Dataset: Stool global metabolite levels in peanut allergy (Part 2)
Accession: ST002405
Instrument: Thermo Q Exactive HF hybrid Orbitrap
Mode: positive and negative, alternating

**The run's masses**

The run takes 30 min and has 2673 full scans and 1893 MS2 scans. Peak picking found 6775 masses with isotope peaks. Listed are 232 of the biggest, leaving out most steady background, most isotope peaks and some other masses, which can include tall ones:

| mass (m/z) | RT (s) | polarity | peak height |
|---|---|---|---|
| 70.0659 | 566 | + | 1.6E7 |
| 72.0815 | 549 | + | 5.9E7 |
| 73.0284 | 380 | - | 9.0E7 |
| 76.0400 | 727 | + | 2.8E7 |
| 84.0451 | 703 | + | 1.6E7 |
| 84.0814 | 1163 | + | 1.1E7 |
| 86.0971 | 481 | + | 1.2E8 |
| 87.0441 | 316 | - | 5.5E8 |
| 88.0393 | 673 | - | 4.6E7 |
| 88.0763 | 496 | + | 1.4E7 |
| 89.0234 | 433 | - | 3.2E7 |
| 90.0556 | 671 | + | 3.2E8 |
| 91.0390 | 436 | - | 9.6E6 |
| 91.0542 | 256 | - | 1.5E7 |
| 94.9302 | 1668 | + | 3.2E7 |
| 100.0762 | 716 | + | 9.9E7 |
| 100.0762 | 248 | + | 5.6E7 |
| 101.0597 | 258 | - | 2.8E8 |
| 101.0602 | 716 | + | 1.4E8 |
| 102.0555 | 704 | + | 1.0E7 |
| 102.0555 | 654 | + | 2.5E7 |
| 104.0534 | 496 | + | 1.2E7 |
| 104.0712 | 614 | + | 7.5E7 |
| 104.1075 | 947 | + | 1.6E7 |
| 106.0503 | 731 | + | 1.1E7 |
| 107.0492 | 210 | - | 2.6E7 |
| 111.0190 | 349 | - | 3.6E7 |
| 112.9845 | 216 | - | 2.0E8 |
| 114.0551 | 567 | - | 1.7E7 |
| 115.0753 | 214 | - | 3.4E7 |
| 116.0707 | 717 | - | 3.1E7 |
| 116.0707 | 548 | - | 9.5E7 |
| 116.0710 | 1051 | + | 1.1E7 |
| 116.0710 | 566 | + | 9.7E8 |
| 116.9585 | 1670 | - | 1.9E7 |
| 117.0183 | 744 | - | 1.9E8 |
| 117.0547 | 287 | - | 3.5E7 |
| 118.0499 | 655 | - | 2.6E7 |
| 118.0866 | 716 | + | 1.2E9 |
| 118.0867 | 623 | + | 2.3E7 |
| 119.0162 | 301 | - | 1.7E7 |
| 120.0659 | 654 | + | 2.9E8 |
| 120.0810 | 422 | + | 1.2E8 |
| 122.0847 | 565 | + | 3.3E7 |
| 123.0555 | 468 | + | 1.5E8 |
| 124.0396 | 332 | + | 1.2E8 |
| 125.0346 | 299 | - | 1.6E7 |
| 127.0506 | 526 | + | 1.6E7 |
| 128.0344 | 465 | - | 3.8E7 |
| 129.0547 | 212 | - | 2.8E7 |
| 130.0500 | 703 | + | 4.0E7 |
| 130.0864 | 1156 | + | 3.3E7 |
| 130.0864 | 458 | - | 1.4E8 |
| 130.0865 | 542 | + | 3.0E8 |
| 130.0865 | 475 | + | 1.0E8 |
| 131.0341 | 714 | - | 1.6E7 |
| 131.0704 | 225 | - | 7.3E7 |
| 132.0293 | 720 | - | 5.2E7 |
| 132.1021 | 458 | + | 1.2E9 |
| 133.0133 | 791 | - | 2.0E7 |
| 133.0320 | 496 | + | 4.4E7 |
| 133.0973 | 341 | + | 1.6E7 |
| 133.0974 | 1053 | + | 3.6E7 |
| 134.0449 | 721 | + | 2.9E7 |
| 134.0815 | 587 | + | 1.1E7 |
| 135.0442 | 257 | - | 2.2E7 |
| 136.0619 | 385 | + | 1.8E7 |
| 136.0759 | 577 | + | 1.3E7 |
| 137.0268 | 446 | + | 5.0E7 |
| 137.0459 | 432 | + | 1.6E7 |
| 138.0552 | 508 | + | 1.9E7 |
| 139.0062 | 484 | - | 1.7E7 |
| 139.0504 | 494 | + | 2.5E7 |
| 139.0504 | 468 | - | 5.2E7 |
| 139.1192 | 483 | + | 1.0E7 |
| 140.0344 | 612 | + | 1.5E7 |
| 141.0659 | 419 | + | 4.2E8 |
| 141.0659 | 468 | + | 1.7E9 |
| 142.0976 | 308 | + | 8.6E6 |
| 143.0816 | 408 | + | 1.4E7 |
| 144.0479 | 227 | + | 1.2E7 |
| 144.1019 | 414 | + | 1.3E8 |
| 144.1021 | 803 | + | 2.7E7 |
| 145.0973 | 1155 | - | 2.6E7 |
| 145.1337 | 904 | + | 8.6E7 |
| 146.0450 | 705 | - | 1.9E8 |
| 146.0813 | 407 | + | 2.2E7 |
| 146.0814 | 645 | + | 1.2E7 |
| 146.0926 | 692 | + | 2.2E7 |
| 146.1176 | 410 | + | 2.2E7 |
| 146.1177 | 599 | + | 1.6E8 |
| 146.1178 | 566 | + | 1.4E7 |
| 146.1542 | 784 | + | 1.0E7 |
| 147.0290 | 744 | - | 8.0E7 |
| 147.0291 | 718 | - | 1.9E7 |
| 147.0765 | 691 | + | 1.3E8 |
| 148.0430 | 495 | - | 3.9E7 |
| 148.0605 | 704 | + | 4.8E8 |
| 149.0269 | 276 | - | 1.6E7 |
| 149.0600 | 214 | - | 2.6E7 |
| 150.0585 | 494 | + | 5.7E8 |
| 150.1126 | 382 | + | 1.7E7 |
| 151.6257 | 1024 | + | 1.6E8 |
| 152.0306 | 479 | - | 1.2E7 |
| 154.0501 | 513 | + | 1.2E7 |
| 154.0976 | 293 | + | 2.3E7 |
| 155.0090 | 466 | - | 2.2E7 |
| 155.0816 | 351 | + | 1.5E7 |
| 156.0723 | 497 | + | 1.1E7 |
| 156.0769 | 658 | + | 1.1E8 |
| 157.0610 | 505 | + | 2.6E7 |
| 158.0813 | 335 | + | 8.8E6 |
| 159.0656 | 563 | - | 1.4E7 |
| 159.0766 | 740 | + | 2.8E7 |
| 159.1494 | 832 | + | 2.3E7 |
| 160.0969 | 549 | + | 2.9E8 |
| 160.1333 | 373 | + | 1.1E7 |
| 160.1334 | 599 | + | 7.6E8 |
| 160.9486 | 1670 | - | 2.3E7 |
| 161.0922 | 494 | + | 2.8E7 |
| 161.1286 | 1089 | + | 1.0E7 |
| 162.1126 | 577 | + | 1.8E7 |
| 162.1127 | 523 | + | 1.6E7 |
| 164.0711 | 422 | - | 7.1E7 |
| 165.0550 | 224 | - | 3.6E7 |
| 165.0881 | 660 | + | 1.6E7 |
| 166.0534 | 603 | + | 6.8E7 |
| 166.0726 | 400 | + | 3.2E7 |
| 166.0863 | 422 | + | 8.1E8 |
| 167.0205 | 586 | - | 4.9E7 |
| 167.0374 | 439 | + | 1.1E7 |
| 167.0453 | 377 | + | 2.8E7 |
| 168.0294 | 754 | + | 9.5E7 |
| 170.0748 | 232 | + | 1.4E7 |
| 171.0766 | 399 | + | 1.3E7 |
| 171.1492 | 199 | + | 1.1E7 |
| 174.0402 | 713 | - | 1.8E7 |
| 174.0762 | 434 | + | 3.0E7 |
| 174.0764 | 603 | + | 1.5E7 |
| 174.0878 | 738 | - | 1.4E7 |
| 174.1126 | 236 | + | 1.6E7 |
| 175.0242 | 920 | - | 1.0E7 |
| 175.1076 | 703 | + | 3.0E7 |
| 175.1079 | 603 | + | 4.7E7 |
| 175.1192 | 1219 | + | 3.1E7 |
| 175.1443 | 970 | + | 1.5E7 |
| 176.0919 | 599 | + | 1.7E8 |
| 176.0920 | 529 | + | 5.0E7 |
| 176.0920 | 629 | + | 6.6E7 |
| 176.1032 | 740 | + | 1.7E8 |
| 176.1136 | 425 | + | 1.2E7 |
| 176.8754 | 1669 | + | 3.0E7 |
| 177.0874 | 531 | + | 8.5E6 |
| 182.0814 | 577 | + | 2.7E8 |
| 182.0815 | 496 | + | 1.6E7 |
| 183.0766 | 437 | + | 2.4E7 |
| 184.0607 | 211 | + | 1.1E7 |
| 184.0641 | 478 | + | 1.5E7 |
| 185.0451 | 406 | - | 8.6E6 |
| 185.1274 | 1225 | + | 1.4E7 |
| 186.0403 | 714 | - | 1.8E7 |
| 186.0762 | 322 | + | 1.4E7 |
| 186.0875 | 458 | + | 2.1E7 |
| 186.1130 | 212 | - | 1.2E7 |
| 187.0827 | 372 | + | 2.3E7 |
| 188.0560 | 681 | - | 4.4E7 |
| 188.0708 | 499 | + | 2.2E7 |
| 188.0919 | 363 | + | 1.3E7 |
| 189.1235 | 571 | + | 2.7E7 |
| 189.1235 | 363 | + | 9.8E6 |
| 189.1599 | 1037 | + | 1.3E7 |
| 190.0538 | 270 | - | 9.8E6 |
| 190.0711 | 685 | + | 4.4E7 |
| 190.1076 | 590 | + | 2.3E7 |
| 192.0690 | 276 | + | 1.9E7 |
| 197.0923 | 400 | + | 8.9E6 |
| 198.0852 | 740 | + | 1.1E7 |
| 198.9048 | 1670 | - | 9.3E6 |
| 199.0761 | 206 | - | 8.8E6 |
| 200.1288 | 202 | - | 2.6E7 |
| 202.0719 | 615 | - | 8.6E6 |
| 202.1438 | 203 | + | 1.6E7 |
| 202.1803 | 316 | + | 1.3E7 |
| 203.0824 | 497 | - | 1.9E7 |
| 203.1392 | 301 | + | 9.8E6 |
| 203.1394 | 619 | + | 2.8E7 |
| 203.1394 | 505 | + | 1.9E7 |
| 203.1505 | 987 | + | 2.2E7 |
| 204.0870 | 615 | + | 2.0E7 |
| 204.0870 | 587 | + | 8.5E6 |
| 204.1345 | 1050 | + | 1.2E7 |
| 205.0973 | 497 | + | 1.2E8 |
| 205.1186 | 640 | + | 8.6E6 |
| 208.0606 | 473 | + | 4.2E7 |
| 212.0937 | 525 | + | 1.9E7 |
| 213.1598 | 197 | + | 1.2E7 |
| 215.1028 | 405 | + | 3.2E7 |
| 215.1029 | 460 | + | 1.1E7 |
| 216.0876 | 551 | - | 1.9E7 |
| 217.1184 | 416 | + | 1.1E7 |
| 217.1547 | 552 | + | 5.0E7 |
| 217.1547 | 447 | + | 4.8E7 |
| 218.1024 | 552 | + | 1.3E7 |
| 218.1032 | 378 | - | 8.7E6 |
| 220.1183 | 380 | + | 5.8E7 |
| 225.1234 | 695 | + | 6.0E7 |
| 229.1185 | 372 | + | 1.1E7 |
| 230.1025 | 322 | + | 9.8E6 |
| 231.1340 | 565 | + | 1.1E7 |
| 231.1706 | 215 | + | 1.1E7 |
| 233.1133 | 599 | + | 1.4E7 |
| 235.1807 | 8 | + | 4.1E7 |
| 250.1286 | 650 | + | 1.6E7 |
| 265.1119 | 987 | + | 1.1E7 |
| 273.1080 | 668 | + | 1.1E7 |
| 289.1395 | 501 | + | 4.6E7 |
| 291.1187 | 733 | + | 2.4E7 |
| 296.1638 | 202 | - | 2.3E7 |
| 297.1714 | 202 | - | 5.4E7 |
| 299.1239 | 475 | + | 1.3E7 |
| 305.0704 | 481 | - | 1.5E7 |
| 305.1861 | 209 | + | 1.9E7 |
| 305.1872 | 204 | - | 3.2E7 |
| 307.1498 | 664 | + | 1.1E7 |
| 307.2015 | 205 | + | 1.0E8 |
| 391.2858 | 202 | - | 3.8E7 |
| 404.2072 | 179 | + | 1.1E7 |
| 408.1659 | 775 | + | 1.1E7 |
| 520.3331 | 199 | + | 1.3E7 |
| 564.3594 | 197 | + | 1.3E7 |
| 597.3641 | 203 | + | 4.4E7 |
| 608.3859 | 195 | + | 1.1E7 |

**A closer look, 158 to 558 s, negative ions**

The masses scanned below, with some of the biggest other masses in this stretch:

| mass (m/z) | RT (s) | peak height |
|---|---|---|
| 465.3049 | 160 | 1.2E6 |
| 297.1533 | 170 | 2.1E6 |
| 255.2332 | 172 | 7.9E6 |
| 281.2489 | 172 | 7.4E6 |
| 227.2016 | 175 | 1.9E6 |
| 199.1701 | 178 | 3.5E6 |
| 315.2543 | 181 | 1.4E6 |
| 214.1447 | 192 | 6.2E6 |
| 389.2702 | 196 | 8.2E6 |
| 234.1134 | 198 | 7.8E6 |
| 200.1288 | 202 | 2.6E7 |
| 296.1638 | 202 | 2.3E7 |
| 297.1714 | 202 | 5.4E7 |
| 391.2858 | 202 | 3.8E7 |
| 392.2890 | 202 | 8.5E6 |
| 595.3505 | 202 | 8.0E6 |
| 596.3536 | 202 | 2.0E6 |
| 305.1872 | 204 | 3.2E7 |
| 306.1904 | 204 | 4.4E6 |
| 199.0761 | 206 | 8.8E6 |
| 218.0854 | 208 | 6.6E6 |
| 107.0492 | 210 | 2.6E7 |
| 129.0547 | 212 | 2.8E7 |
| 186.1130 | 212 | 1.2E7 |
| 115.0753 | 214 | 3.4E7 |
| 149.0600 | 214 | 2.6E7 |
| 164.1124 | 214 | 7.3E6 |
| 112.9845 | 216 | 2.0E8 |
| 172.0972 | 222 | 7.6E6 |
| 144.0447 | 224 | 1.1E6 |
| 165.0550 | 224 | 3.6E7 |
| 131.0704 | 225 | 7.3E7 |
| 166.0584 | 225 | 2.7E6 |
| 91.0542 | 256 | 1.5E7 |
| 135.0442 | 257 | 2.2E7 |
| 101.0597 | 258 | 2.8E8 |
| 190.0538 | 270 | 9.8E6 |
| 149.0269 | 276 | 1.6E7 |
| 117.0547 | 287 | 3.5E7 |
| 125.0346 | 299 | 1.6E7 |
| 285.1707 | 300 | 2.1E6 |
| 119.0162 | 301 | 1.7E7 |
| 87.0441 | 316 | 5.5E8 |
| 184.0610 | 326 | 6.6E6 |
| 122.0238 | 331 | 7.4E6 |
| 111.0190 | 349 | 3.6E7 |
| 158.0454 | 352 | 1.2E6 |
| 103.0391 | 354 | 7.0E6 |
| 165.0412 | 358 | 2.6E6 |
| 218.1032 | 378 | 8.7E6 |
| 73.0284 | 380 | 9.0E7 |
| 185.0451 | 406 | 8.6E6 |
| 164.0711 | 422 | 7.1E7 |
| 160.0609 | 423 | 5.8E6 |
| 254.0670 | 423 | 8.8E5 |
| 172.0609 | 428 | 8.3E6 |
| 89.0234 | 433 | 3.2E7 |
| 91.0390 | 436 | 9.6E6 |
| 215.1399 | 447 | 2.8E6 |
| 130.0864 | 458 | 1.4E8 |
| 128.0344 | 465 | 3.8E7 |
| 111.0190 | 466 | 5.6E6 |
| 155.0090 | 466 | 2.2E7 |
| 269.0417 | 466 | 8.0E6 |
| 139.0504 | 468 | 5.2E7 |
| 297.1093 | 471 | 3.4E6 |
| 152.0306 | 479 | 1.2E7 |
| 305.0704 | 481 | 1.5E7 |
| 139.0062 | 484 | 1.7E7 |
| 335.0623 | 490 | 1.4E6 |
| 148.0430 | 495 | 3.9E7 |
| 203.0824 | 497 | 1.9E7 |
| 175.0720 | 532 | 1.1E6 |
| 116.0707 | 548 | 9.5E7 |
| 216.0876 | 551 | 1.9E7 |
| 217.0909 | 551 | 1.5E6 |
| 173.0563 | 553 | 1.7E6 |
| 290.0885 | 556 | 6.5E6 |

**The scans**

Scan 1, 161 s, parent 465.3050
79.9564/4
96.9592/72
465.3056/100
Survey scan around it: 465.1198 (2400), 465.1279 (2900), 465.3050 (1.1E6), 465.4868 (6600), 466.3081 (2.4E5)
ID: [M-H]- of C27H46O4S; best candidate, uncertain: cholesterol sulfate, CC(C)CCCC(C)C1CCC2C3CC=C4CC(OS(=O)(=O)O)CCC4(C)C3CCC12C. Confidence 0.52. Class: Steroids and steroid derivatives.
Structure candidates for C27H46O4S [M-H]-, most likely first: cholesterol sulfate, CC(C)CCCC(C)C1CCC2C3CC=C4CC(OS(=O)(=O)O)CCC4(C)C3CCC12C, p=52% | other, p=48%
Peaks: 96.9592 = HO4S- | 465.3056 = C27H45O4S- (precursor)

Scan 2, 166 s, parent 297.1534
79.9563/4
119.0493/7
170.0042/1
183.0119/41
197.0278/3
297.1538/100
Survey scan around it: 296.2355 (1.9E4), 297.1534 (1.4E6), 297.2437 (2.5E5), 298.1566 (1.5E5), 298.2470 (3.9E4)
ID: [M-H]- of C16H26O3S; a weak lead is 4-decan-3-ylbenzenesulfonic acid, CCCCCCCC(CC)c1ccc(S(=O)(=O)O)cc1 or something close to it. Confidence 0.51.
Structure candidates for C16H26O3S [M-H]-, most likely first: 4-decan-3-ylbenzenesulfonic acid, CCCCCCCC(CC)c1ccc(S(=O)(=O)O)cc1, p=26% | 4-decan-5-ylbenzenesulfonic acid, CCCCCC(CCCC)c1ccc(S(=O)(=O)O)cc1, p=13% | C10-LAS, CCCCCCC(CCC)c1ccc(S(=O)(=O)O)cc1, p=10% | 4-decan-2-ylbenzenesulfonic acid, CCCCCCCCC(C)c1ccc(S(=O)(=O)O)cc1, p=9% | other, p=42%
Peaks: 183.0119 = C8H7O3S- | 197.0278 = C9H9O3S- | 297.1538 = C16H25O3S- (precursor)

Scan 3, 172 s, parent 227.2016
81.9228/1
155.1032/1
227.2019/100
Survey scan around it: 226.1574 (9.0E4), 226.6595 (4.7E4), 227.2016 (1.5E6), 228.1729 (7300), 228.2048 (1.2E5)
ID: Ion formula probably C14H27O2-. This scan alone may not settle the call.

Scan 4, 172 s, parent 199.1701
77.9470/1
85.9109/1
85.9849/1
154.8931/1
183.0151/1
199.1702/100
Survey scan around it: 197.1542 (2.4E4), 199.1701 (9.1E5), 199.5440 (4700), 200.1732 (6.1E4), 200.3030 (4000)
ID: Ion formula probably C12H23O2-.

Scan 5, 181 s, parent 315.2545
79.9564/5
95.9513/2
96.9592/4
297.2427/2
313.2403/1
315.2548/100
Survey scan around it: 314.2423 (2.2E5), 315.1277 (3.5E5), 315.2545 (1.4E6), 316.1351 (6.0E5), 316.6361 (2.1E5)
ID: The ion is C18H35O4-. This scan alone may not settle the call.

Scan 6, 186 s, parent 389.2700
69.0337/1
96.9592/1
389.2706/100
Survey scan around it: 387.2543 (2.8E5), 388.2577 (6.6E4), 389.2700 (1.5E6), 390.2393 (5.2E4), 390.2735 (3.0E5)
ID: Ion formula probably C24H37O4-. This scan alone may not settle the call. Confidence 0.80.
Structure candidates for C24H38O4 [M-H]-, most likely first: 3alpha,12alpha-Dihydroxy-5beta-chol-22-en-24-oic Acid, CC(C=CC(=O)O)C1CCC2C3CCC4CC(O)CCC4(C)C3CC(O)C12C, p=18% | 7alpha-hydroxy-3-oxo-5beta-cholan-24-oate, CC(CCC(=O)O)C1CCC2C3C(O)CC4CC(=O)CCC4(C)C3CCC12C, p=4% | 12alpha-hydroxy-3-oxo-5beta-cholan-24-oate, CC(CCC(=O)O)C1CCC2C3CCC4CC(=O)CCC4(C)C3CC(O)C12C, p=4% | 3alpha,7beta-Dihydroxy-5beta-chol-22-en-24-oic Acid, CC(C=CC(=O)O)C1CCC2C3C(O)CC4CC(O)CCC4(C)C3CCC12C, p=3% | other, p=71%
Peaks: 69.0337 = C4H5O- | 389.2706 = C24H37O4- (precursor)

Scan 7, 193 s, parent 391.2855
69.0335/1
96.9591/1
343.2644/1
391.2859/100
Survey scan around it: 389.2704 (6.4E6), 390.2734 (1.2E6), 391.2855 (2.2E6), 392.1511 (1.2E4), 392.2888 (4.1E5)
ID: The ion is C24H39O4-. This scan alone may not settle the call.

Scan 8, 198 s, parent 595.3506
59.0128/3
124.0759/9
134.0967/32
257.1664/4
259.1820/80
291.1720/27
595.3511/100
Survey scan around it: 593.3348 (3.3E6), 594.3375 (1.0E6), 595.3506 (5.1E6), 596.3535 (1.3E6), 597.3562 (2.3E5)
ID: Likely Stercobilinogen, CCC1C(=O)NC(Cc2[nH]c(Cc3[nH]c(CC4NC(=O)C(C)C4CC)c(C)c3CCC(=O)O)c(CCC(=O)O)c2C)C1C (C33H48N4O6, [M-H]-). Confidence 0.73.
Structure candidates for C33H48N4O6 [M-H]-, most likely first: Stercobilinogen, CCC1C(=O)NC(Cc2[nH]c(Cc3[nH]c(CC4NC(=O)C(C)C4CC)c(C)c3CCC(=O)O)c(CCC(=O)O)c2C)C1C, p=73% | other, p=27%
Peaks: 134.0967 = C9H12N- | 257.1664 = C16H21N2O- | 259.1820 = C16H23N2O- | 291.1720 = C16H23N2O3- | 595.3511 = C33H47N4O6- (precursor)

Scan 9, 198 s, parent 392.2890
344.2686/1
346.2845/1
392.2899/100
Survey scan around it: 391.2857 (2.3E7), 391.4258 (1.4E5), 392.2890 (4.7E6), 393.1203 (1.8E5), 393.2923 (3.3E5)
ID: Ion formula probably C24H39O4-. The selected precursor is its M+1 isotope peak.

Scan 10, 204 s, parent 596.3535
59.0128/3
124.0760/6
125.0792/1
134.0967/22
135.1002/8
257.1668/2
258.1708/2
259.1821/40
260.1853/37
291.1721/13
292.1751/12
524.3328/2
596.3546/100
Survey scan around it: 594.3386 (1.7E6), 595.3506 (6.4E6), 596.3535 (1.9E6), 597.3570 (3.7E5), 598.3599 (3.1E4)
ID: [M-H]- of C33H48N4O6; best candidate, uncertain: Stercobilinogen, CCC1C(=O)NC(Cc2[nH]c(Cc3[nH]c(CC4NC(=O)C(C)C4CC)c(C)c3CCC(=O)O)c(CCC(=O)O)c2C)C1C. Confidence 0.67. Class: Tetrapyrroles and derivatives. The selected precursor is its M+1 isotope peak.

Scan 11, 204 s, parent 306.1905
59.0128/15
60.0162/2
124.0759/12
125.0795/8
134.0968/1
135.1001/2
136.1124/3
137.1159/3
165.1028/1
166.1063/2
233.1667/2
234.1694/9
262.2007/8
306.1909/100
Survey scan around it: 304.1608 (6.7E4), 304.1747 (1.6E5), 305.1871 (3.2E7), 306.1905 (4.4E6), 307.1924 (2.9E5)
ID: The ion is C17H25N2O3-. The selected precursor is its M+1 isotope peak.

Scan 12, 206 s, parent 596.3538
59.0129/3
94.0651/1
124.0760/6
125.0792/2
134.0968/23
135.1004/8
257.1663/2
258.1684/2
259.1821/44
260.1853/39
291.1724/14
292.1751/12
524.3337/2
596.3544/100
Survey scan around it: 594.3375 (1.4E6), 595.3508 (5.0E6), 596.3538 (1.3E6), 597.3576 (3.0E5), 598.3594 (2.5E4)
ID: [M-H]- of C33H48N4O6; best candidate, uncertain: Stercobilinogen, CCC1C(=O)NC(Cc2[nH]c(Cc3[nH]c(CC4NC(=O)C(C)C4CC)c(C)c3CCC(=O)O)c(CCC(=O)O)c2C)C1C. Confidence 0.68. Class: Tetrapyrroles and derivatives. The selected precursor is its M+1 isotope peak.

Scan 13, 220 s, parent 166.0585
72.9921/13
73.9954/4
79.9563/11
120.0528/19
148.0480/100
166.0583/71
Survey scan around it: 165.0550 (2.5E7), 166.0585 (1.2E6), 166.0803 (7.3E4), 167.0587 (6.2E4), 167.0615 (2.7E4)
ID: Losses from the precursor: H2O to 148.0480, CH2O2 to 120.0528. No formula scored well. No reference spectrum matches.

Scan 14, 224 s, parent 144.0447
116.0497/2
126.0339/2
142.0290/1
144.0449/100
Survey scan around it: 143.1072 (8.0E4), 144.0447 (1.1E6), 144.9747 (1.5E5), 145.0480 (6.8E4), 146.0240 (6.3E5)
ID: The ion is C9H6NO-. This scan alone may not settle the call.

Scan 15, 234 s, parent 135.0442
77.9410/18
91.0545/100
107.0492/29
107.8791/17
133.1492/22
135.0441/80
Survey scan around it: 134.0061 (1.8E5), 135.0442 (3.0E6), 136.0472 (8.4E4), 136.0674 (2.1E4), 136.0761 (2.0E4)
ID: Losses from the precursor: CO to 107.0492, CO2 to 91.0545. No formula scored well. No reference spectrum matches.

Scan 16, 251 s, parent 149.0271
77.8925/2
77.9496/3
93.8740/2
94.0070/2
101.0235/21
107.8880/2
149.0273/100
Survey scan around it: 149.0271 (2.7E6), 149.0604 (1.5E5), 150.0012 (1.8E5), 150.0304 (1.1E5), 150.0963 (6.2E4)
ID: Losses from the precursor: CH4S to 101.0235. Ranked ion formulas (unconfirmed): C5H9O3S-, score 0.44. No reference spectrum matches.

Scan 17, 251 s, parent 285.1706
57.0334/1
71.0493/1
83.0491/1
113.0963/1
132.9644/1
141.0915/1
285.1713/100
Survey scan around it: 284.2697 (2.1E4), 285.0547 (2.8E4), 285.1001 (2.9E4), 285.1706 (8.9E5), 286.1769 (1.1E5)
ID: Ion formula probably C15H25O5-.

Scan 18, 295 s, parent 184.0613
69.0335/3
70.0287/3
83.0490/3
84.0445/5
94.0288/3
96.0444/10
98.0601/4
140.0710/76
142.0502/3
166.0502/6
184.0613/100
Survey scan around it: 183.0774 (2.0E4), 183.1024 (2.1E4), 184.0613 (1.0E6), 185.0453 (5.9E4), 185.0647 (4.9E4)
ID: Losses from the precursor: CO2 to 140.0710. Ranked ion formulas (unconfirmed): C8H10NO4-, score 0.97. Under C8H10NO4-: assigned product ions: 166.0502 C8H8NO3-, 140.0710 C7H10NO2-, 84.0445 C4H6NO-. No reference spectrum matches.

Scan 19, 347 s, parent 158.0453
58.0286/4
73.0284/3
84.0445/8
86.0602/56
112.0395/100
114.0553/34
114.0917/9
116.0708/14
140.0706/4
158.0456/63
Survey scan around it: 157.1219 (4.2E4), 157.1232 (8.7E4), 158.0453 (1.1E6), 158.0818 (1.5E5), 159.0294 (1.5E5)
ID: Ion formula probably C6H8NO4-. This spectrum alone may not be enough to confirm it. Confidence 0.59.
Peaks: 112.0395 = C5H6NO2- | 114.0553 = C5H8NO2- | 158.0456 = C6H8NO4- (precursor)

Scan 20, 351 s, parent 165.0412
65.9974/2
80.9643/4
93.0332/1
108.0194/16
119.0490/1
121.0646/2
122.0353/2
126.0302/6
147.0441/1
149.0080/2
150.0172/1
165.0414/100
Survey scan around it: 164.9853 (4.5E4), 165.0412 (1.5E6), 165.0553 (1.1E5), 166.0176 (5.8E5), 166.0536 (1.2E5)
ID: [M-H]- of C6H6N4O2; a weak lead is 1-Methylxanthine, Cn1c(=O)[nH]c2nc[nH]c2c1=O or something close to it. Confidence 0.59.
Structure candidates for C6H6N4O2 [M-H]-, most likely first: 1-Methylxanthine, Cn1c(=O)[nH]c2nc[nH]c2c1=O, p=30% | other, p=70%
Peaks: 108.0194 = C4H2N3O- | 122.0353 = C5H4N3O- | 126.0302 = C4H4N3O2- | 165.0414 = C6H5N4O2- (precursor)

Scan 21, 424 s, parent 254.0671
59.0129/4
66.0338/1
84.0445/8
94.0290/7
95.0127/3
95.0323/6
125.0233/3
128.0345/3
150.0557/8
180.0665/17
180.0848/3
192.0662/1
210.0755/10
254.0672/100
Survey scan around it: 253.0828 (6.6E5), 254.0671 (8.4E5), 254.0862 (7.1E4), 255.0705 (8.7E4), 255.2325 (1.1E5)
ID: Ion formula probably C11H12NO6-. This spectrum alone may not be enough to confirm it. Confidence 0.69.
Peaks: 59.0129 = C2H3O2- | 94.0290 = C5H4NO- | 128.0345 = C5H6NO3- | 150.0557 = C8H8NO2- | 180.0665 = C9H10NO3- | 192.0662 = C10H10NO3- | 254.0672 = C11H12NO6- (precursor)

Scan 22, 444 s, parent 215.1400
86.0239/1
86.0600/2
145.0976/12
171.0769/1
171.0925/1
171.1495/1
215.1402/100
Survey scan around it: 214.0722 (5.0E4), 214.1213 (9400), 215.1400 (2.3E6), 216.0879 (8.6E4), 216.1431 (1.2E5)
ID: [M-H]- of C10H20N2O3; a weak lead is Lys-C4:0, CCCC(=O)NC(CCCCN)C(=O)O or something close to it. Confidence 0.64.
Structure candidates for C10H20N2O3 [M-H]-, most likely first: Lys-C4:0, CCCC(=O)NC(CCCCN)C(=O)O, p=44% | C4:0 N-Acyl Lysine, CCCC(=O)NCCCCC(N)C(=O)O, p=11% | other, p=45%
Peaks: 86.0239 = C3H4NO2- | 145.0976 = C6H13N2O2- | 171.0769 = C7H11N2O3- | 171.1495 = C9H19N2O- | 215.1402 = C10H19N2O3- (precursor)

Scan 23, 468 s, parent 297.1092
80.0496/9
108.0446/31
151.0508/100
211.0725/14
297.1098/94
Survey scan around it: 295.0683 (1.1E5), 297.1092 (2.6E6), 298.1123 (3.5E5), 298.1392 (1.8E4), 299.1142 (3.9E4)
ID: Ion formula probably C13H17N2O6-. Confidence 0.85.
Peaks: 108.0446 = C6H6NO- | 151.0508 = C7H7N2O2- | 211.0725 = C9H11N2O4- | 297.1098 = C13H17N2O6- (precursor)

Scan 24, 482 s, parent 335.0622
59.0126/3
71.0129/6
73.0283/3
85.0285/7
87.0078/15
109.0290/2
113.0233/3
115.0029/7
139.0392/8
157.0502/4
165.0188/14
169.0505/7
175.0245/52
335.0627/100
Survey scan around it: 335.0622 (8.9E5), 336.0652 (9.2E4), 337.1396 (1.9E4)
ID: C12H15O11-; most likely C12H16O11 as [M-H]-. No structure assigned. Confidence 0.88.
Peaks: 71.0129 = C3H3O2- | 109.0290 = C6H5O2- | 115.0029 = C4H3O4- | 139.0392 = C7H7O3- | 157.0502 = C7H9O4- | 165.0188 = C8H5O4- | 169.0505 = C8H9O4- | 175.0245 = C6H7O6- | 335.0627 = C12H15O11- (precursor)

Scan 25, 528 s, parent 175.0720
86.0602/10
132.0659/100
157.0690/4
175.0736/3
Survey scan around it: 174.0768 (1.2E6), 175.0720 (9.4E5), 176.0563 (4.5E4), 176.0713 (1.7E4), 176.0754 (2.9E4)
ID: Losses from the precursor: HNCO to 132.0659. Ranked ion formulas (unconfirmed): C6H11N2O4-, score 0.89. Under C6H11N2O4-: fragment formulas: 132.0659 C5H10NO3-, 86.0602 C4H8NO-. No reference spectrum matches.

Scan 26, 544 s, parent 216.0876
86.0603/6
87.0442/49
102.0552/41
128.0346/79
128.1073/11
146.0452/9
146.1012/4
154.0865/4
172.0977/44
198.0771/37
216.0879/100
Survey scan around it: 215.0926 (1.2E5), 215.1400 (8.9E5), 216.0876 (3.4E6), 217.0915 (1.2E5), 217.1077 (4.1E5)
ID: The ion is C9H14NO5-. Confidence 1.00.
Peaks: 86.0603 = C4H8NO- | 87.0442 = C4H7O2- | 102.0552 = C4H8NO2- | 128.0346 = C5H6NO3- | 128.1073 = C7H14NO- | 146.0452 = C5H8NO4- | 172.0977 = C8H14NO3- | 198.0771 = C9H12NO4- | 216.0879 = C9H14NO5- (precursor)

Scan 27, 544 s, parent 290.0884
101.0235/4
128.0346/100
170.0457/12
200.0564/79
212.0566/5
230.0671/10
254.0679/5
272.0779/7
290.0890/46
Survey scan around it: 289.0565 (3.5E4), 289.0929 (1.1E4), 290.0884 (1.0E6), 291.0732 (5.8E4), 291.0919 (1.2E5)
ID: The ion is C11H16NO8-. Confidence 1.00.
Peaks: 128.0346 = C5H6NO3- | 170.0457 = C7H8NO4- | 200.0564 = C8H10NO5- | 212.0566 = C9H10NO5- | 230.0671 = C9H12NO6- | 254.0679 = C11H12NO6- | 272.0779 = C11H14NO7- | 290.0890 = C11H16NO8- (precursor)

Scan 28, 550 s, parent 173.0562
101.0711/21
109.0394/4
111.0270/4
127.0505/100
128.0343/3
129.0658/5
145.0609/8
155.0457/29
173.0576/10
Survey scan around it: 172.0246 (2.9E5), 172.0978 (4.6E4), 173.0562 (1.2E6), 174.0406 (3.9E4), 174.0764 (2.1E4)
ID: Losses from the precursor: H2O to 155.0457, CH2O2 to 127.0505. Ranked ion formulas (unconfirmed): C6H9N2O4-, score 0.94. Under C6H9N2O4-: peaks explained: 155.0457 C6H7N2O3-, 127.0505 C5H7N2O2-. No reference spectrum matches.

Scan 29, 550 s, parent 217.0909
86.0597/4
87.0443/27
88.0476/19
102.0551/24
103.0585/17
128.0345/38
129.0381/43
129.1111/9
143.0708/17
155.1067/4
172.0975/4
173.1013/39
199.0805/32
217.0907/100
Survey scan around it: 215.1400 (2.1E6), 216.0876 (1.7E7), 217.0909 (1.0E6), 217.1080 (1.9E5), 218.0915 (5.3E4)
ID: Ion formula probably C9H14NO5-. The selected precursor is its M+1 isotope peak.

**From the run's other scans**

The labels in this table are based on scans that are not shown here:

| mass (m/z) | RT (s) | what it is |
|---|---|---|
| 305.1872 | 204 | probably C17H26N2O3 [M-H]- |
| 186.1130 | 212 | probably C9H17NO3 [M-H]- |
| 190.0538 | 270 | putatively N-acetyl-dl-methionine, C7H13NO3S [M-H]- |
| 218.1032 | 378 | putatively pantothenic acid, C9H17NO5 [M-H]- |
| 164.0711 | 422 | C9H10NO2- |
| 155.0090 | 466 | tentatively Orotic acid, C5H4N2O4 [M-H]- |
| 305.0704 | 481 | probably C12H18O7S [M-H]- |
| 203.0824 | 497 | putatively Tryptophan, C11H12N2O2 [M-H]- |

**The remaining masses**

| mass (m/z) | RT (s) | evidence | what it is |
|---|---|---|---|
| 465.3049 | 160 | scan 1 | tentatively cholesterol sulfate, C27H46O4S [M-H]- |
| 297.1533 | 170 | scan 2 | tentatively 4-decan-3-ylbenzenesulfonic acid or an isomer, C16H26O3S [M-H]-, usually a lab contaminant |
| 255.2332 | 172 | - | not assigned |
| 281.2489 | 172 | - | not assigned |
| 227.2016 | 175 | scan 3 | tentatively C14H27O2- |
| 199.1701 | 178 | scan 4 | tentatively C12H23O2- |
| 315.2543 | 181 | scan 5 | probably C18H35O4- |
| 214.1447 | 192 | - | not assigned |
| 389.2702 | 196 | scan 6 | tentatively C24H37O4- |
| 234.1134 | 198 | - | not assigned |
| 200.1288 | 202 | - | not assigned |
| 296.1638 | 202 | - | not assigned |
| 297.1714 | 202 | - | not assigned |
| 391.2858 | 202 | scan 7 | probably C24H39O4- |
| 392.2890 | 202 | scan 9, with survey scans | probably an isotope peak of 391.2858 |
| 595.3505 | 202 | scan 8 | likely Stercobilinogen, C33H48N4O6 [M-H]- |
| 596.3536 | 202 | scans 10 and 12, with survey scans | probably an isotope peak of 595.3505 |
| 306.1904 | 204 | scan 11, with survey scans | probably an isotope peak of 305.1872 |
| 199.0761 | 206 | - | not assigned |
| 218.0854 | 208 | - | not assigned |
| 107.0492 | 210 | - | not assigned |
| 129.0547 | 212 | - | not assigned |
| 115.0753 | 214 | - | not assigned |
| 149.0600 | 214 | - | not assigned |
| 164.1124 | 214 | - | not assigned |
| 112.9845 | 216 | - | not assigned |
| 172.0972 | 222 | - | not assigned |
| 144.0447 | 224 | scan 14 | probably C9H6NO- |
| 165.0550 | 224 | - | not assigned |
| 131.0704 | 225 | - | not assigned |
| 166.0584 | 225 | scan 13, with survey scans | probably an isotope peak of 165.0550 |
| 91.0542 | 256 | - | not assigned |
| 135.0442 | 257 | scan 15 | not assigned |
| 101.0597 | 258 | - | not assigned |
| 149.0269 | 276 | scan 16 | not assigned |
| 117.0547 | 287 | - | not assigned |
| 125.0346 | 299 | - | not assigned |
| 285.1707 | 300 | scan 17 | tentatively C15H25O5- |
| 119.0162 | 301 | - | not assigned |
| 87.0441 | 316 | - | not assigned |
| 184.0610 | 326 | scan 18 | not assigned |
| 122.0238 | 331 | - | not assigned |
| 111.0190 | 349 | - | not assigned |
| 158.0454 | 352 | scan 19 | tentatively C6H8NO4- |
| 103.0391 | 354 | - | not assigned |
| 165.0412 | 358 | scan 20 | tentatively 1-Methylxanthine or an isomer, C6H6N4O2 [M-H]- |
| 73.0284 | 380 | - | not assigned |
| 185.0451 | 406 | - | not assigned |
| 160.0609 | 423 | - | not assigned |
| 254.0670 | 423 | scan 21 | tentatively C11H12NO6- |
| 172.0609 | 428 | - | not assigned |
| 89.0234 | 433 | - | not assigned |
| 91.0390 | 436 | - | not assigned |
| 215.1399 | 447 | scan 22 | tentatively Lys-C4:0 or an isomer, C10H20N2O3 [M-H]- |
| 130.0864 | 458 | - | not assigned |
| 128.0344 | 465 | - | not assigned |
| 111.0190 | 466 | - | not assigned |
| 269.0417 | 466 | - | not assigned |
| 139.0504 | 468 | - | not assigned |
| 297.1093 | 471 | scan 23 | tentatively C13H17N2O6- |
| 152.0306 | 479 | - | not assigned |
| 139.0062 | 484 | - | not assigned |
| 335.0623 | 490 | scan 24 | probably C12H16O11 [M-H]- |
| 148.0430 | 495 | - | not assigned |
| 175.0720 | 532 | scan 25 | not assigned |
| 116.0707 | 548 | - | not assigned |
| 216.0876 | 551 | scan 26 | C9H14NO5- |
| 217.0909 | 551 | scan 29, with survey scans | probably an isotope peak of 216.0876 |
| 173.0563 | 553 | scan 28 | not assigned |
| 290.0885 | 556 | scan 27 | C11H16NO8- |